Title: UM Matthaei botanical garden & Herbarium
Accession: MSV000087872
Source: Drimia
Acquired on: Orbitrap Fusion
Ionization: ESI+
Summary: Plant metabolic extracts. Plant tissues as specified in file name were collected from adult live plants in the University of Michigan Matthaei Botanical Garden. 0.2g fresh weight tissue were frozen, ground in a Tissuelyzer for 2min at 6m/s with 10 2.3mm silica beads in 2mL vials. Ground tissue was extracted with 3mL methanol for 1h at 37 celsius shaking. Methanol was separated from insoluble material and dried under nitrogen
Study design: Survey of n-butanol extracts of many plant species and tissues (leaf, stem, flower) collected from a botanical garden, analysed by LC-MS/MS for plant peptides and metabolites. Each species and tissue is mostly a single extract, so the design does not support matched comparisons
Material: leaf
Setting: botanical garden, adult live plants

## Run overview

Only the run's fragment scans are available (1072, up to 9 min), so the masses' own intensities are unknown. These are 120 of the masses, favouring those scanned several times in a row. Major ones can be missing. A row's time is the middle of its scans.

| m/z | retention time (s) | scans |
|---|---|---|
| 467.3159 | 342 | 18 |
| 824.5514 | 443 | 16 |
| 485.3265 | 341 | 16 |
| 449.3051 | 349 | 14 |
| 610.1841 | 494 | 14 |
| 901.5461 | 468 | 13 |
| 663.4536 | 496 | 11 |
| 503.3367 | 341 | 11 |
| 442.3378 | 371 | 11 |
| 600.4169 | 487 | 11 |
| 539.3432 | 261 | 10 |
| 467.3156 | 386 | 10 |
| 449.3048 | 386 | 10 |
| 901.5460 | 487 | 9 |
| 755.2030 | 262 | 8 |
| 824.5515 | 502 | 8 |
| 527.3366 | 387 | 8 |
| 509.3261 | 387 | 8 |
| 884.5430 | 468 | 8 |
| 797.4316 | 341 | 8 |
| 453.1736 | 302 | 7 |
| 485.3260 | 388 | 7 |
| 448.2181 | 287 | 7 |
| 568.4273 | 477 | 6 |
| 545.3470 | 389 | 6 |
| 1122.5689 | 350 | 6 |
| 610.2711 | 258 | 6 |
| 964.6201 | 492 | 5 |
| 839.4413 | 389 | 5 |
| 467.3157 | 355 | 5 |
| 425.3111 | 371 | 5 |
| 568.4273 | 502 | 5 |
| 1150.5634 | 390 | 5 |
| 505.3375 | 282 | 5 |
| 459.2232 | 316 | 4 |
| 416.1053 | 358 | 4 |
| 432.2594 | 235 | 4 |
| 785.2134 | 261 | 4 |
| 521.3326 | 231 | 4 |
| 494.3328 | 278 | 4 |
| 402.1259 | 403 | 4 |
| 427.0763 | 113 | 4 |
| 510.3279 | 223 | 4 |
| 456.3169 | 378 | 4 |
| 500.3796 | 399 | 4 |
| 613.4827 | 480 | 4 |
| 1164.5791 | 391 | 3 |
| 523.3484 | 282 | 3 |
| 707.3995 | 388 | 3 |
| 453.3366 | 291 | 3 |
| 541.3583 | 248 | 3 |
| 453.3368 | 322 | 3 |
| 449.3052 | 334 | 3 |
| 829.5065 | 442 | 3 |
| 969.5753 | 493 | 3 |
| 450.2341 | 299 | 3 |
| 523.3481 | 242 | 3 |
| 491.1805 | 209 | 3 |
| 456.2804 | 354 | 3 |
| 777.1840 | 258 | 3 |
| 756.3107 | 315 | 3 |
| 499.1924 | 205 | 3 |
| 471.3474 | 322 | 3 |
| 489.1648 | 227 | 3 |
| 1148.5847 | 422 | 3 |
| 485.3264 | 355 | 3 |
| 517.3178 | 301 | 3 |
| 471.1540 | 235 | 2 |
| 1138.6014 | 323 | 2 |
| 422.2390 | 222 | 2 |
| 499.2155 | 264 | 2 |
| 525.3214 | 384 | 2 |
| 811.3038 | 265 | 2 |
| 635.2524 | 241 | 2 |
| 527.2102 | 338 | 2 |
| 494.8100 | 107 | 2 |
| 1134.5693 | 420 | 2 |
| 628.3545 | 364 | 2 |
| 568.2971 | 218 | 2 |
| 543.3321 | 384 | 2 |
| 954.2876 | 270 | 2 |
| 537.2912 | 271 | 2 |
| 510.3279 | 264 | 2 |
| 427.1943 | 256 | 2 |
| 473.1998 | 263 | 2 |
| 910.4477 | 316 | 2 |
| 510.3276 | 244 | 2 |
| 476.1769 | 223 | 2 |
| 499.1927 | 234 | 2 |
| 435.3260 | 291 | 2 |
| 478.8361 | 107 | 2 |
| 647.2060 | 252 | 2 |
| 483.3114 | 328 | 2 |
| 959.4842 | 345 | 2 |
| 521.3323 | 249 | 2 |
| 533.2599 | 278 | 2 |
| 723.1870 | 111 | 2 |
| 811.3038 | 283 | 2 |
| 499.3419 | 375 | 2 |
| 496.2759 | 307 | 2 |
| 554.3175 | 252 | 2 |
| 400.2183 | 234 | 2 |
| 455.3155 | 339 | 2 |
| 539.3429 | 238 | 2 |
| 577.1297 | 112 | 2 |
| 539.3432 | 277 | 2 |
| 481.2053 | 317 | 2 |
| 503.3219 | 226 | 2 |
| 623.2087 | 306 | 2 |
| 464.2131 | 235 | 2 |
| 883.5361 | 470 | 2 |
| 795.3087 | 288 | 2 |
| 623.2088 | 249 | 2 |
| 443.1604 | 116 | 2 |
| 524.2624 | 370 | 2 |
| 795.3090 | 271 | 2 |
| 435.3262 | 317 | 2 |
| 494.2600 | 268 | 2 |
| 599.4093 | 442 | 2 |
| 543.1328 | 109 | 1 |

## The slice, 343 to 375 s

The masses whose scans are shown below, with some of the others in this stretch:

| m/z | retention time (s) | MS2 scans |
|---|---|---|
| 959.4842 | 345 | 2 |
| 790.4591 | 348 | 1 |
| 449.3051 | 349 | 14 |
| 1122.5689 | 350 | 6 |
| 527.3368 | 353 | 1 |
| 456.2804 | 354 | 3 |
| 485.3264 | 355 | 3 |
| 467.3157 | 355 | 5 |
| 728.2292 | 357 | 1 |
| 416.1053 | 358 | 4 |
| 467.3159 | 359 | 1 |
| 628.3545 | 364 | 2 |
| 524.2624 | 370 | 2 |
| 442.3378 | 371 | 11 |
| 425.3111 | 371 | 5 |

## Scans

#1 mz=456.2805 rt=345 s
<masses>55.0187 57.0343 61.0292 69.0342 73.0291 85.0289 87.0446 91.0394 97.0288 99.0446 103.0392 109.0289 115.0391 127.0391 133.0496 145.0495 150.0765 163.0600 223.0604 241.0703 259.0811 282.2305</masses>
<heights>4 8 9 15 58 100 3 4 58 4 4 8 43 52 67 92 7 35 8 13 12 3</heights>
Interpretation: Tentatively CCCCCCCCOC1OC(COC2OC(C)C(O)C(O)C2O)C(O)C(O)C1O or a related isomer (C20H38O10, [M+NH4]+). Confidence 0.52. Likely class: Fatty Acyls.
Peak assignments:
- 241.0703 C11H13O6+
- 223.0604 C11H11O5+
- 163.0600 C6H11O5+
- 150.0765 C5H12NO4+
- 145.0495 C6H9O4+
- 133.0496 C5H9O4+
- 127.0391 C6H7O3+
- 115.0391 C5H7O3+
- 109.0289 C6H5O2+
- 97.0288 C5H5O2+
- 85.0289 C4H5O2+
- 73.0291 C3H5O2+
- 69.0342 C4H5O+
- 61.0292 C2H5O2+
- 57.0343 C3H5O+

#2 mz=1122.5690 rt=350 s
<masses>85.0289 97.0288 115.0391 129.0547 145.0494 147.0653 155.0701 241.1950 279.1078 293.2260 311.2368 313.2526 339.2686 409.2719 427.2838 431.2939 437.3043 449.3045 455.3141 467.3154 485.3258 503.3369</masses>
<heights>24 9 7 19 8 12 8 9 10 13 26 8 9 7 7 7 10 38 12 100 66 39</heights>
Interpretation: C53H88NO24+; most likely C53H84O24 as [M+NH4]+. No structure assigned. Confidence 0.99.
Peak assignments:
- 503.3369 C30H47O6+
- 485.3258 C30H45O5+
- 467.3154 C30H43O4+
- 455.3141 C29H43O4+
- 449.3045 C30H41O3+
- 437.3043 C29H41O3+
- 431.2939 C30H39O2+
- 427.2838 C27H39O4+
- 339.2686 C24H35O+
- 313.2526 C22H33O+
- 311.2368 C22H31O+
- 293.2260 C22H29+
- 279.1078 C11H19O8+
- 241.1950 C18H25+
- 155.0701 C8H11O3+
- 147.0653 C6H11O4+
- 145.0494 C6H9O4+
- 129.0547 C6H9O3+
- 115.0391 C5H7O3+
- 97.0288 C5H5O2+
- 85.0289 C4H5O2+

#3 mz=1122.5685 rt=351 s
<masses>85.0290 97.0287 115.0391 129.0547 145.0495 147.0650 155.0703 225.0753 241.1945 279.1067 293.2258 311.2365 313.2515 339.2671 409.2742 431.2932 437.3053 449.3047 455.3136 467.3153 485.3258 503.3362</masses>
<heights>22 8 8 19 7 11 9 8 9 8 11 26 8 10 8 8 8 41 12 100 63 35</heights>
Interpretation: C53H88NO24+; most likely C53H84O24 as [M+NH4]+. No structure assigned. Confidence 0.99.
Peak assignments:
- 503.3362 C30H47O6+
- 485.3258 C30H45O5+
- 467.3153 C30H43O4+
- 455.3136 C29H43O4+
- 449.3047 C30H41O3+
- 437.3053 C29H41O3+
- 431.2932 C30H39O2+
- 409.2742 C27H37O3+
- 339.2671 C24H35O+
- 313.2515 C22H33O+
- 311.2365 C22H31O+
- 293.2258 C22H29+
- 279.1067 C11H19O8+
- 241.1945 C18H25+
- 225.0753 C11H13O5+
- 155.0703 C8H11O3+
- 147.0650 C6H11O4+
- 145.0495 C6H9O4+
- 129.0547 C6H9O3+
- 115.0391 C5H7O3+
- 97.0287 C5H5O2+
- 85.0290 C4H5O2+

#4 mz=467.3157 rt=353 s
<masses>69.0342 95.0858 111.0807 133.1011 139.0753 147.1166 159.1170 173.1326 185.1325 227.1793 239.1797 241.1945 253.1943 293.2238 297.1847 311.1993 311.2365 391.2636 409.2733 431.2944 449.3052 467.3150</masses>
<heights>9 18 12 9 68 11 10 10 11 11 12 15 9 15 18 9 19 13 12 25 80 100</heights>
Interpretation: The ion is C30H43O4+. Confidence 1.00.
Peak assignments:
- 467.3150 C30H43O4+ (precursor)
- 449.3052 C30H41O3+ (loss of H2O)
- 431.2944 C30H39O2+ (loss of 2 H2O)
- 409.2733 C27H37O3+ (loss of C3H6O)
- 391.2636 C27H35O2+ (loss of C3H8O2)
- 311.2365 C22H31O+
- 311.1993 C21H27O2+
- 297.1847 C20H25O2+
- 253.1943 C19H25+
- 241.1945 C18H25+
- 239.1797 C18H23+
- 227.1793 C17H23+
- 185.1325 C14H17+
- 173.1326 C13H17+
- 159.1170 C12H15+
- 147.1166 C11H15+
- 139.0753 C8H11O2+
- 133.1011 C10H13+
- 111.0807 C7H11O+
- 95.0858 C7H11+
- 69.0342 C4H5O+

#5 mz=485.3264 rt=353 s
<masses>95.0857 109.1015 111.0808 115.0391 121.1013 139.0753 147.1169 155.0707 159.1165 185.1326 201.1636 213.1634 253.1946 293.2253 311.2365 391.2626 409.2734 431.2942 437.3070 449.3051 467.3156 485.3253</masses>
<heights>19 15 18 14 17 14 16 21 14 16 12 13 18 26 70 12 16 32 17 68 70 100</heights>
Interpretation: The ion is C30H45O5+. Confidence 1.00.
Peak assignments:
- 485.3253 C30H45O5+ (precursor)
- 467.3156 C30H43O4+ (loss of H2O)
- 449.3051 C30H41O3+ (loss of 2 H2O)
- 437.3070 C29H41O3+ (loss of CH4O2)
- 431.2942 C30H39O2+ (loss of 3 H2O)
- 409.2734 C27H37O3+ (loss of C3H8O2)
- 391.2626 C27H35O2+
- 311.2365 C22H31O+
- 293.2253 C22H29+
- 253.1946 C19H25+
- 213.1634 C16H21+
- 201.1636 C15H21+
- 185.1326 C14H17+
- 159.1165 C12H15+
- 155.0707 C8H11O3+
- 147.1169 C11H15+
- 139.0753 C8H11O2+
- 121.1013 C9H13+
- 115.0391 C5H7O3+
- 111.0808 C7H11O+
- 109.1015 C8H13+
- 95.0857 C7H11+

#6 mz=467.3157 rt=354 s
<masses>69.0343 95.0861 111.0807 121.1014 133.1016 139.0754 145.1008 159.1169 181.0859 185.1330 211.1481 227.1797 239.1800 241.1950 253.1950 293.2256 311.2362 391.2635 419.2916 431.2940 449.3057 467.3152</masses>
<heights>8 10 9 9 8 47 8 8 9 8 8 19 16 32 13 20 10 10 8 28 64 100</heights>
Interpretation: The ion is C30H43O4+. Confidence 1.00.
Peak assignments:
- 467.3152 C30H43O4+ (precursor)
- 449.3057 C30H41O3+ (loss of H2O)
- 431.2940 C30H39O2+ (loss of 2 H2O)
- 391.2635 C27H35O2+ (loss of C3H8O2)
- 311.2362 C22H31O+
- 293.2256 C22H29+
- 253.1950 C19H25+
- 241.1950 C18H25+
- 239.1800 C18H23+
- 227.1797 C17H23+
- 211.1481 C16H19+
- 185.1330 C14H17+
- 181.0859 C10H13O3+
- 159.1169 C12H15+
- 145.1008 C11H13+
- 139.0754 C8H11O2+
- 133.1016 C10H13+
- 121.1014 C9H13+
- 111.0807 C7H11O+
- 95.0861 C7H11+
- 69.0343 C4H5O+

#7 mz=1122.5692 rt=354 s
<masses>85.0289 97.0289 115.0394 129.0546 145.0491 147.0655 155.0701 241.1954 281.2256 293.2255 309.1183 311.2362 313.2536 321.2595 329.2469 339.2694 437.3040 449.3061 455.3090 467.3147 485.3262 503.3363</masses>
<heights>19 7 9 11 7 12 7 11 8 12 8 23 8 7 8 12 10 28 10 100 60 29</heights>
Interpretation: C53H88NO24+; most likely C53H84O24 as [M+NH4]+. No structure assigned. Confidence 0.98.
Peak assignments:
- 503.3363 C30H47O6+
- 485.3262 C30H45O5+
- 467.3147 C30H43O4+
- 449.3061 C30H41O3+
- 437.3040 C29H41O3+
- 339.2694 C24H35O+
- 329.2469 C22H33O2+
- 321.2595 C24H33+
- 313.2536 C22H33O+
- 311.2362 C22H31O+
- 309.1183 C12H21O9+
- 293.2255 C22H29+
- 281.2256 C21H29+
- 241.1954 C18H25+
- 155.0701 C8H11O3+
- 147.0655 C6H11O4+
- 145.0491 C6H9O4+
- 129.0546 C6H9O3+
- 115.0394 C5H7O3+
- 97.0289 C5H5O2+
- 85.0289 C4H5O2+

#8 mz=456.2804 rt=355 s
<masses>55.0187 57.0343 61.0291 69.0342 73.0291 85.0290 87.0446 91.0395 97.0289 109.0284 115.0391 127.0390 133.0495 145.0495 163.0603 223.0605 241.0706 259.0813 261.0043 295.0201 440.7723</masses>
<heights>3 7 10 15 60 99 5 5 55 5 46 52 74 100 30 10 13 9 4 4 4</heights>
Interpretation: Tentatively CCCCCCCCOC1OC(COC2OC(C)C(O)C(O)C2O)C(O)C(O)C1O or a related isomer (C20H38O10, [M+NH4]+). Confidence 0.52.
Peak assignments:
- 241.0706 C11H13O6+
- 223.0605 C11H11O5+
- 163.0603 C6H11O5+
- 145.0495 C6H9O4+
- 133.0495 C5H9O4+
- 127.0390 C6H7O3+
- 115.0391 C5H7O3+
- 109.0284 C6H5O2+
- 97.0289 C5H5O2+
- 91.0395 C3H7O3+
- 87.0446 C4H7O2+
- 85.0290 C4H5O2+
- 73.0291 C3H5O2+
- 69.0342 C4H5O+
- 61.0291 C2H5O2+
- 57.0343 C3H5O+

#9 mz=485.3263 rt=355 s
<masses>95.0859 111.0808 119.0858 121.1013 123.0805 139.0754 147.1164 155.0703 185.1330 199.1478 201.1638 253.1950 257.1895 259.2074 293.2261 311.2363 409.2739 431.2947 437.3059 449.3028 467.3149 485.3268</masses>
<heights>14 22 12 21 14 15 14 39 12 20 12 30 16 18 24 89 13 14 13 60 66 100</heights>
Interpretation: The ion is C30H45O5+. Confidence 1.00.
Peak assignments:
- 485.3268 C30H45O5+ (precursor)
- 467.3149 C30H43O4+ (loss of H2O)
- 437.3059 C29H41O3+ (loss of CH4O2)
- 431.2947 C30H39O2+ (loss of 3 H2O)
- 409.2739 C27H37O3+ (loss of C3H8O2)
- 311.2363 C22H31O+
- 293.2261 C22H29+
- 257.1895 C18H25O+
- 253.1950 C19H25+
- 201.1638 C15H21+
- 199.1478 C15H19+
- 185.1330 C14H17+
- 155.0703 C8H11O3+
- 147.1164 C11H15+
- 139.0754 C8H11O2+
- 123.0805 C8H11O+
- 121.1013 C9H13+
- 119.0858 C9H11+
- 111.0808 C7H11O+
- 95.0859 C7H11+

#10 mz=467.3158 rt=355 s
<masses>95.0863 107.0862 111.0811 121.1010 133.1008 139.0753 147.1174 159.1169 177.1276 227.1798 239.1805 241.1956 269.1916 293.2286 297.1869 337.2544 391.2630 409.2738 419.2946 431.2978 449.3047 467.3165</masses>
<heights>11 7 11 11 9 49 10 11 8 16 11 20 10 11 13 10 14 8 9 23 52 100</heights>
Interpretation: The ion is C30H43O4+. Confidence 1.00.
Peak assignments:
- 467.3165 C30H43O4+ (precursor)
- 449.3047 C30H41O3+ (loss of H2O)
- 419.2946 C29H39O2+ (loss of CH4O2)
- 409.2738 C27H37O3+ (loss of C3H6O)
- 391.2630 C27H35O2+ (loss of C3H8O2)
- 337.2544 C24H33O+
- 269.1916 C19H25O+
- 241.1956 C18H25+
- 239.1805 C18H23+
- 227.1798 C17H23+
- 177.1276 C12H17O+
- 159.1169 C12H15+
- 147.1174 C11H15+
- 139.0753 C8H11O2+
- 133.1008 C10H13+
- 121.1010 C9H13+
- 111.0811 C7H11O+
- 107.0862 C8H11+
- 95.0863 C7H11+

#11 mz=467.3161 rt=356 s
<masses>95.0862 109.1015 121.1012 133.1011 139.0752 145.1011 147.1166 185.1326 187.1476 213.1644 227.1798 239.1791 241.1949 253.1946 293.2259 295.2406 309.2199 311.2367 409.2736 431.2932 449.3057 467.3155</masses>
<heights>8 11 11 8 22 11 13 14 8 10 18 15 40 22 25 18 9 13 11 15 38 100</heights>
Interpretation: The ion is C30H43O4+. Confidence 1.00.
Peak assignments:
- 467.3155 C30H43O4+ (precursor)
- 449.3057 C30H41O3+ (loss of H2O)
- 431.2932 C30H39O2+ (loss of 2 H2O)
- 409.2736 C27H37O3+ (loss of C3H6O)
- 311.2367 C22H31O+
- 293.2259 C22H29+
- 253.1946 C19H25+
- 241.1949 C18H25+
- 239.1791 C18H23+
- 227.1798 C17H23+
- 213.1644 C16H21+
- 187.1476 C14H19+
- 185.1326 C14H17+
- 147.1166 C11H15+
- 145.1011 C11H13+
- 139.0752 C8H11O2+
- 133.1011 C10H13+
- 121.1012 C9H13+
- 109.1015 C8H13+
- 95.0862 C7H11+

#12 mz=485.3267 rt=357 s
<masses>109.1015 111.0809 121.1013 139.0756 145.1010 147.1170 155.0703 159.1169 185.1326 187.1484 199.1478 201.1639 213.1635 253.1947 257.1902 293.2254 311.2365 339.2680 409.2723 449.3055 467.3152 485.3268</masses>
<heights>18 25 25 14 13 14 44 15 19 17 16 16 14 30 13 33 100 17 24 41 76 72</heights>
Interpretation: The ion is C30H45O5+. Confidence 1.00.
Peak assignments:
- 485.3268 C30H45O5+ (precursor)
- 467.3152 C30H43O4+ (loss of H2O)
- 449.3055 C30H41O3+ (loss of 2 H2O)
- 409.2723 C27H37O3+ (loss of C3H8O2)
- 339.2680 C24H35O+
- 311.2365 C22H31O+
- 293.2254 C22H29+
- 257.1902 C18H25O+
- 253.1947 C19H25+
- 213.1635 C16H21+
- 201.1639 C15H21+
- 199.1478 C15H19+
- 187.1484 C14H19+
- 185.1326 C14H17+
- 159.1169 C12H15+
- 155.0703 C8H11O3+
- 147.1170 C11H15+
- 145.1010 C11H13+
- 139.0756 C8H11O2+
- 121.1013 C9H13+
- 111.0809 C7H11O+
- 109.1015 C8H13+

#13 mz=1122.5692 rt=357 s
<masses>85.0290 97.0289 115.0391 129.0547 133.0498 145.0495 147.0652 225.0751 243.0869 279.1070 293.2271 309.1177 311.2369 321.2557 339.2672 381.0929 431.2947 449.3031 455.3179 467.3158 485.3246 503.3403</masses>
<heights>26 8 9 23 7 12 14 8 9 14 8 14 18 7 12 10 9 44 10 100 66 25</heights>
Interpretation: The ion is C53H88NO24+. Confidence 0.99.
Peak assignments:
- 503.3403 C33H45NO3+•
- 485.3246 C30H45O5+
- 467.3158 C30H43O4+
- 455.3179 C29H43O4+
- 449.3031 C30H41O3+
- 431.2947 C30H39O2+
- 339.2672 C24H35O+
- 311.2369 C22H31O+
- 309.1177 C12H21O9+
- 293.2271 C22H29+
- 279.1070 C11H19O8+
- 243.0869 C11H15O6+
- 225.0751 C11H13O5+
- 147.0652 C6H11O4+
- 145.0495 C6H9O4+
- 133.0498 C5H9O4+
- 129.0547 C6H9O3+
- 115.0391 C5H7O3+
- 97.0289 C5H5O2+
- 85.0290 C4H5O2+

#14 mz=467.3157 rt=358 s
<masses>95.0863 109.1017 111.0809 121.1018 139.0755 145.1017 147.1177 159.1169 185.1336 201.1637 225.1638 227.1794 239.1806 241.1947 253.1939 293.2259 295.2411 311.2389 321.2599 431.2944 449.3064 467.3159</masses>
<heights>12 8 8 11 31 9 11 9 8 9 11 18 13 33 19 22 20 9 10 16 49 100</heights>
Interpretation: The ion is C30H43O4+. Confidence 1.00.
Peak assignments:
- 467.3159 C30H43O4+ (precursor)
- 449.3064 C30H41O3+ (loss of H2O)
- 431.2944 C30H39O2+ (loss of 2 H2O)
- 311.2389 C22H31O+
- 295.2411 C22H31+
- 293.2259 C22H29+
- 241.1947 C18H25+
- 239.1806 C18H23+
- 227.1794 C17H23+
- 225.1638 C17H21+
- 201.1637 C15H21+
- 185.1336 C14H17+
- 159.1169 C12H15+
- 147.1177 C11H15+
- 145.1017 C11H13+
- 139.0755 C8H11O2+
- 121.1018 C9H13+
- 111.0809 C7H11O+
- 109.1017 C8H13+
- 95.0863 C7H11+

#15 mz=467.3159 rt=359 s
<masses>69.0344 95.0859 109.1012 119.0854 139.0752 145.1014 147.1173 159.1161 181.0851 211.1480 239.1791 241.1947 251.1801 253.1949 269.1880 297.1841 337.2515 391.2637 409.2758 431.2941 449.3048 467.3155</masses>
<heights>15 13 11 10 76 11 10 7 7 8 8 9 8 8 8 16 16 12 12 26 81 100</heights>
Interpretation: The ion is C30H43O4+. Confidence 1.00.
Peak assignments:
- 467.3155 C30H43O4+ (precursor)
- 449.3048 C30H41O3+ (loss of H2O)
- 431.2941 C30H39O2+ (loss of 2 H2O)
- 409.2758 C27H37O3+ (loss of C3H6O)
- 391.2637 C27H35O2+ (loss of C3H8O2)
- 337.2515 C24H33O+
- 297.1841 C20H25O2+
- 253.1949 C19H25+
- 251.1801 C19H23+
- 241.1947 C18H25+
- 239.1791 C18H23+
- 211.1480 C16H19+
- 159.1161 C12H15+
- 147.1173 C11H15+
- 145.1014 C11H13+
- 139.0752 C8H11O2+
- 119.0854 C9H11+
- 109.1012 C8H13+
- 95.0859 C7H11+
- 69.0344 C4H5O+

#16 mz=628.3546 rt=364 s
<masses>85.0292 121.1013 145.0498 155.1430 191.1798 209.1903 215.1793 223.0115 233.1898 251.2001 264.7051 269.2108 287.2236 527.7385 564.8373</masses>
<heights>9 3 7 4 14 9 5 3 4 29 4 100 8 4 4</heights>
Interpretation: C28H54NO14+; most likely C28H50O14 as [M+NH4]+. No structure assigned. Confidence 0.94.
Peak assignments:
- 269.2108 C16H29O3+
- 251.2001 C16H27O2+
- 233.1898 C16H25O+
- 215.1793 C16H23+
- 209.1903 C14H25O+
- 191.1798 C14H23+
- 145.0498 C6H9O4+
- 85.0292 C4H5O2+

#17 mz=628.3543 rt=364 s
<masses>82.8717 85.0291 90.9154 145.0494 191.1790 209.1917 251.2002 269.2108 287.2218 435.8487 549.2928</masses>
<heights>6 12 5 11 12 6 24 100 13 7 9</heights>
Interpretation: C28H54NO14+; most likely C28H50O14 as [M+NH4]+. No structure assigned. Confidence 0.94.
Peak assignments:
- 549.2928 C26H45O12+
- 287.2218 C16H31O4+
- 269.2108 C16H29O3+
- 251.2002 C16H27O2+
- 191.1790 C14H23+
- 145.0494 C6H9O4+
- 85.0291 C4H5O2+

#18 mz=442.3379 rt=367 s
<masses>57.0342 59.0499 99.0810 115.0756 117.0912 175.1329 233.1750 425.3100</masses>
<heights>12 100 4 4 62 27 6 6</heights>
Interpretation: [M+NH4]+ of C21H44O8, probably PPG (7), CC(O)COC(C)COC(C)COC(C)COC(C)COC(C)COC(C)CO. Confidence 0.86. Likely class: Organooxygen compounds.
Peak assignments:
- 425.3100 C21H45O8+ (loss of NH3)
- 233.1750 C12H25O4+
- 175.1329 C9H19O3+
- 117.0912 C6H13O2+
- 115.0756 C6H11O2+
- 99.0810 C6H11O+
- 59.0499 C3H7O+
- 57.0342 C3H5O+
Candidates for C21H44O8 [M+NH4]+, with the chance of each:
- PPG (7), CC(O)COC(C)COC(C)COC(C)COC(C)COC(C)COC(C)CO 86%
- CC(O)COCC(C)OCC(C)OCC(C)OCC(C)OCC(C)OCC(C)O 3%
- something else 11%

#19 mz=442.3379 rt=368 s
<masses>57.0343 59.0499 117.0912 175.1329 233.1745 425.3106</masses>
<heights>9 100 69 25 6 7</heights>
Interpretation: [M+NH4]+ of C21H44O8, probably PPG (7), CC(O)COC(C)COC(C)COC(C)COC(C)COC(C)COC(C)CO. Confidence 0.86. Likely class: Organooxygen compounds.
Peak assignments:
- 425.3106 C21H45O8+ (loss of NH3)
- 233.1745 C12H25O4+
- 175.1329 C9H19O3+
- 117.0912 C6H13O2+
- 59.0499 C3H7O+
- 57.0343 C3H5O+
Candidates for C21H44O8 [M+NH4]+, with the chance of each:
- PPG (7), CC(O)COC(C)COC(C)COC(C)COC(C)COC(C)COC(C)CO 86%
- CC(O)COCC(C)OCC(C)OCC(C)OCC(C)OCC(C)OCC(C)O 3%
- something else 11%

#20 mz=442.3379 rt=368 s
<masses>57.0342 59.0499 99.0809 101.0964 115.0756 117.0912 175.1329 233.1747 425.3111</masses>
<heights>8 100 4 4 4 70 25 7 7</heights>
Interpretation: [M+NH4]+ of C21H44O8, probably PPG (7), CC(O)COC(C)COC(C)COC(C)COC(C)COC(C)COC(C)CO. Confidence 0.86. Likely class: Organooxygen compounds.
Peak assignments:
- 425.3111 C21H45O8+ (loss of NH3)
- 233.1747 C12H25O4+
- 175.1329 C9H19O3+
- 117.0912 C6H13O2+
- 115.0756 C6H11O2+
- 99.0809 C6H11O+
- 59.0499 C3H7O+
- 57.0342 C3H5O+
Candidates for C21H44O8 [M+NH4]+, with the chance of each:
- PPG (7), CC(O)COC(C)COC(C)COC(C)COC(C)COC(C)COC(C)CO 86%
- CC(O)COCC(C)OCC(C)OCC(C)OCC(C)OCC(C)OCC(C)O 3%
- something else 11%

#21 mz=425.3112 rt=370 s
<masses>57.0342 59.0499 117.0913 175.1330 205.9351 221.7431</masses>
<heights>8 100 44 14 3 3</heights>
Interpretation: Elutes with scan 18, and together they fit one molecule, C21H44O8, as [M+NH4]+ there and [M+H]+ here. C21H44O8, seen as [M+H]+; assigned to PPG (7), CC(O)COC(C)COC(C)COC(C)COC(C)COC(C)COC(C)CO. Confidence 0.96. Likely class: Organooxygen compounds.
Peak assignments:
- 175.1330 C9H19O3+
- 117.0913 C6H13O2+
- 59.0499 C3H7O+
- 57.0342 C3H5O+
Candidates for C21H44O8 [M+H]+, with the chance of each:
- PPG (7), CC(O)COC(C)COC(C)COC(C)COC(C)COC(C)COC(C)CO 96%
- something else 4%

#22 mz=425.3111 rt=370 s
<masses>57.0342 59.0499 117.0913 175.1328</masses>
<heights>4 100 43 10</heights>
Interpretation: Elutes with scan 18, and the two masses fit one molecule, C21H44O8, as [M+NH4]+ there and [M+H]+ here. C21H44O8, seen as [M+H]+; assigned to PPG (7), CC(O)COC(C)COC(C)COC(C)COC(C)COC(C)COC(C)CO. Confidence 0.97. Likely class: Organooxygen compounds.
Peak assignments:
- 175.1328 C9H19O3+
- 117.0913 C6H13O2+
- 59.0499 C3H7O+
- 57.0342 C3H5O+
Candidates for C21H44O8 [M+H]+, with the chance of each:
- PPG (7), CC(O)COC(C)COC(C)COC(C)COC(C)COC(C)COC(C)CO 97%
- something else 3%

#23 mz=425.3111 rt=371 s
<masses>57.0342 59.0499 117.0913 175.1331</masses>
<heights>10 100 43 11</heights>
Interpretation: Appears at about the same time as scan 18, and the two masses fit one molecule, C21H44O8, as [M+NH4]+ there and [M+H]+ here. C21H44O8, seen as [M+H]+; assigned to PPG (7), CC(O)COC(C)COC(C)COC(C)COC(C)COC(C)COC(C)CO. Confidence 0.97. Likely class: Organooxygen compounds.
Peak assignments:
- 175.1331 C9H19O3+
- 117.0913 C6H13O2+
- 59.0499 C3H7O+
- 57.0342 C3H5O+
Candidates for C21H44O8 [M+H]+, with the chance of each:
- PPG (7), CC(O)COC(C)COC(C)COC(C)COC(C)COC(C)COC(C)CO 97%
- something else 3%

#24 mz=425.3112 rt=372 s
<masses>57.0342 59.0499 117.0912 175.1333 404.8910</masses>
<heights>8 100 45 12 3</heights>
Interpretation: Comes out with scan 18, and together they fit one molecule, C21H44O8, as [M+NH4]+ there and [M+H]+ here. C21H44O8, seen as [M+H]+; assigned to PPG (7), CC(O)COC(C)COC(C)COC(C)COC(C)COC(C)COC(C)CO. Confidence 0.97. Likely class: Organooxygen compounds.
Peak assignments:
- 175.1333 C9H19O3+
- 117.0912 C6H13O2+
- 59.0499 C3H7O+
- 57.0342 C3H5O+
Candidates for C21H44O8 [M+H]+, with the chance of each:
- PPG (7), CC(O)COC(C)COC(C)COC(C)COC(C)COC(C)COC(C)CO 97%
- something else 3%

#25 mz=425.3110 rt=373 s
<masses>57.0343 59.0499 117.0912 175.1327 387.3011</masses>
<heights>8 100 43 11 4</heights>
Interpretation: Appears at about the same time as scan 18, and the two masses fit one molecule, C21H44O8, as [M+NH4]+ there and [M+H]+ here. C21H44O8, seen as [M+H]+; assigned to PPG (7), CC(O)COC(C)COC(C)COC(C)COC(C)COC(C)COC(C)CO. Confidence 0.97. Likely class: Organooxygen compounds.
Peak assignments:
- 175.1327 C9H19O3+
- 117.0912 C6H13O2+
- 59.0499 C3H7O+
- 57.0343 C3H5O+
Candidates for C21H44O8 [M+H]+, with the chance of each:
- PPG (7), CC(O)COC(C)COC(C)COC(C)COC(C)COC(C)COC(C)CO 97%
- something else 3%

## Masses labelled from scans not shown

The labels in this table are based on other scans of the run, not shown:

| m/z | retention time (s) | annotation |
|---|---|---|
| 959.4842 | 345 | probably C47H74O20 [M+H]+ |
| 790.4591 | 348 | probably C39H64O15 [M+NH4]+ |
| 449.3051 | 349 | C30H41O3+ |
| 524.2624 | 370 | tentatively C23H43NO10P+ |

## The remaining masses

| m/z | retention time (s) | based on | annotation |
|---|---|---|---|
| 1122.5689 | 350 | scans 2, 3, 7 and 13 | probably C53H84O24 [M+NH4]+ |
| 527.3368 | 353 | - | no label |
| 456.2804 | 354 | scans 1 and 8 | tentatively CCCCCCCCOC1OC(COC2OC(C)C(O)C(O)C2O)C(O)C(O)C1O or an isomer, C20H38O10 [M+NH4]+ |
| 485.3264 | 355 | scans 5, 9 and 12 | C30H45O5+ |
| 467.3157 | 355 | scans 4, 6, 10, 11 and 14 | C30H43O4+ |
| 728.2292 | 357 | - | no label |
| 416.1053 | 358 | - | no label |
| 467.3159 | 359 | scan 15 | C30H43O4+ |
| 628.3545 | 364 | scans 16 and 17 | probably C28H50O14 [M+NH4]+ |
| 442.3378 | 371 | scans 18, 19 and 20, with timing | probably [M+NH4]+ of the molecule that gives 425.3111 (PPG (7)), usually a lab contaminant |
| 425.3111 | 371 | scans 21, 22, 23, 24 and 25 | PPG (7), C21H44O8 [M+H]+, usually a lab contaminant |

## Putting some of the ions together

- At 371 s, 2 masses probably come from one molecule, PPG (7) (C21H44O8), usually a lab contaminant: 425.3111 [M+H]+ and 442.3378 [M+NH4]+.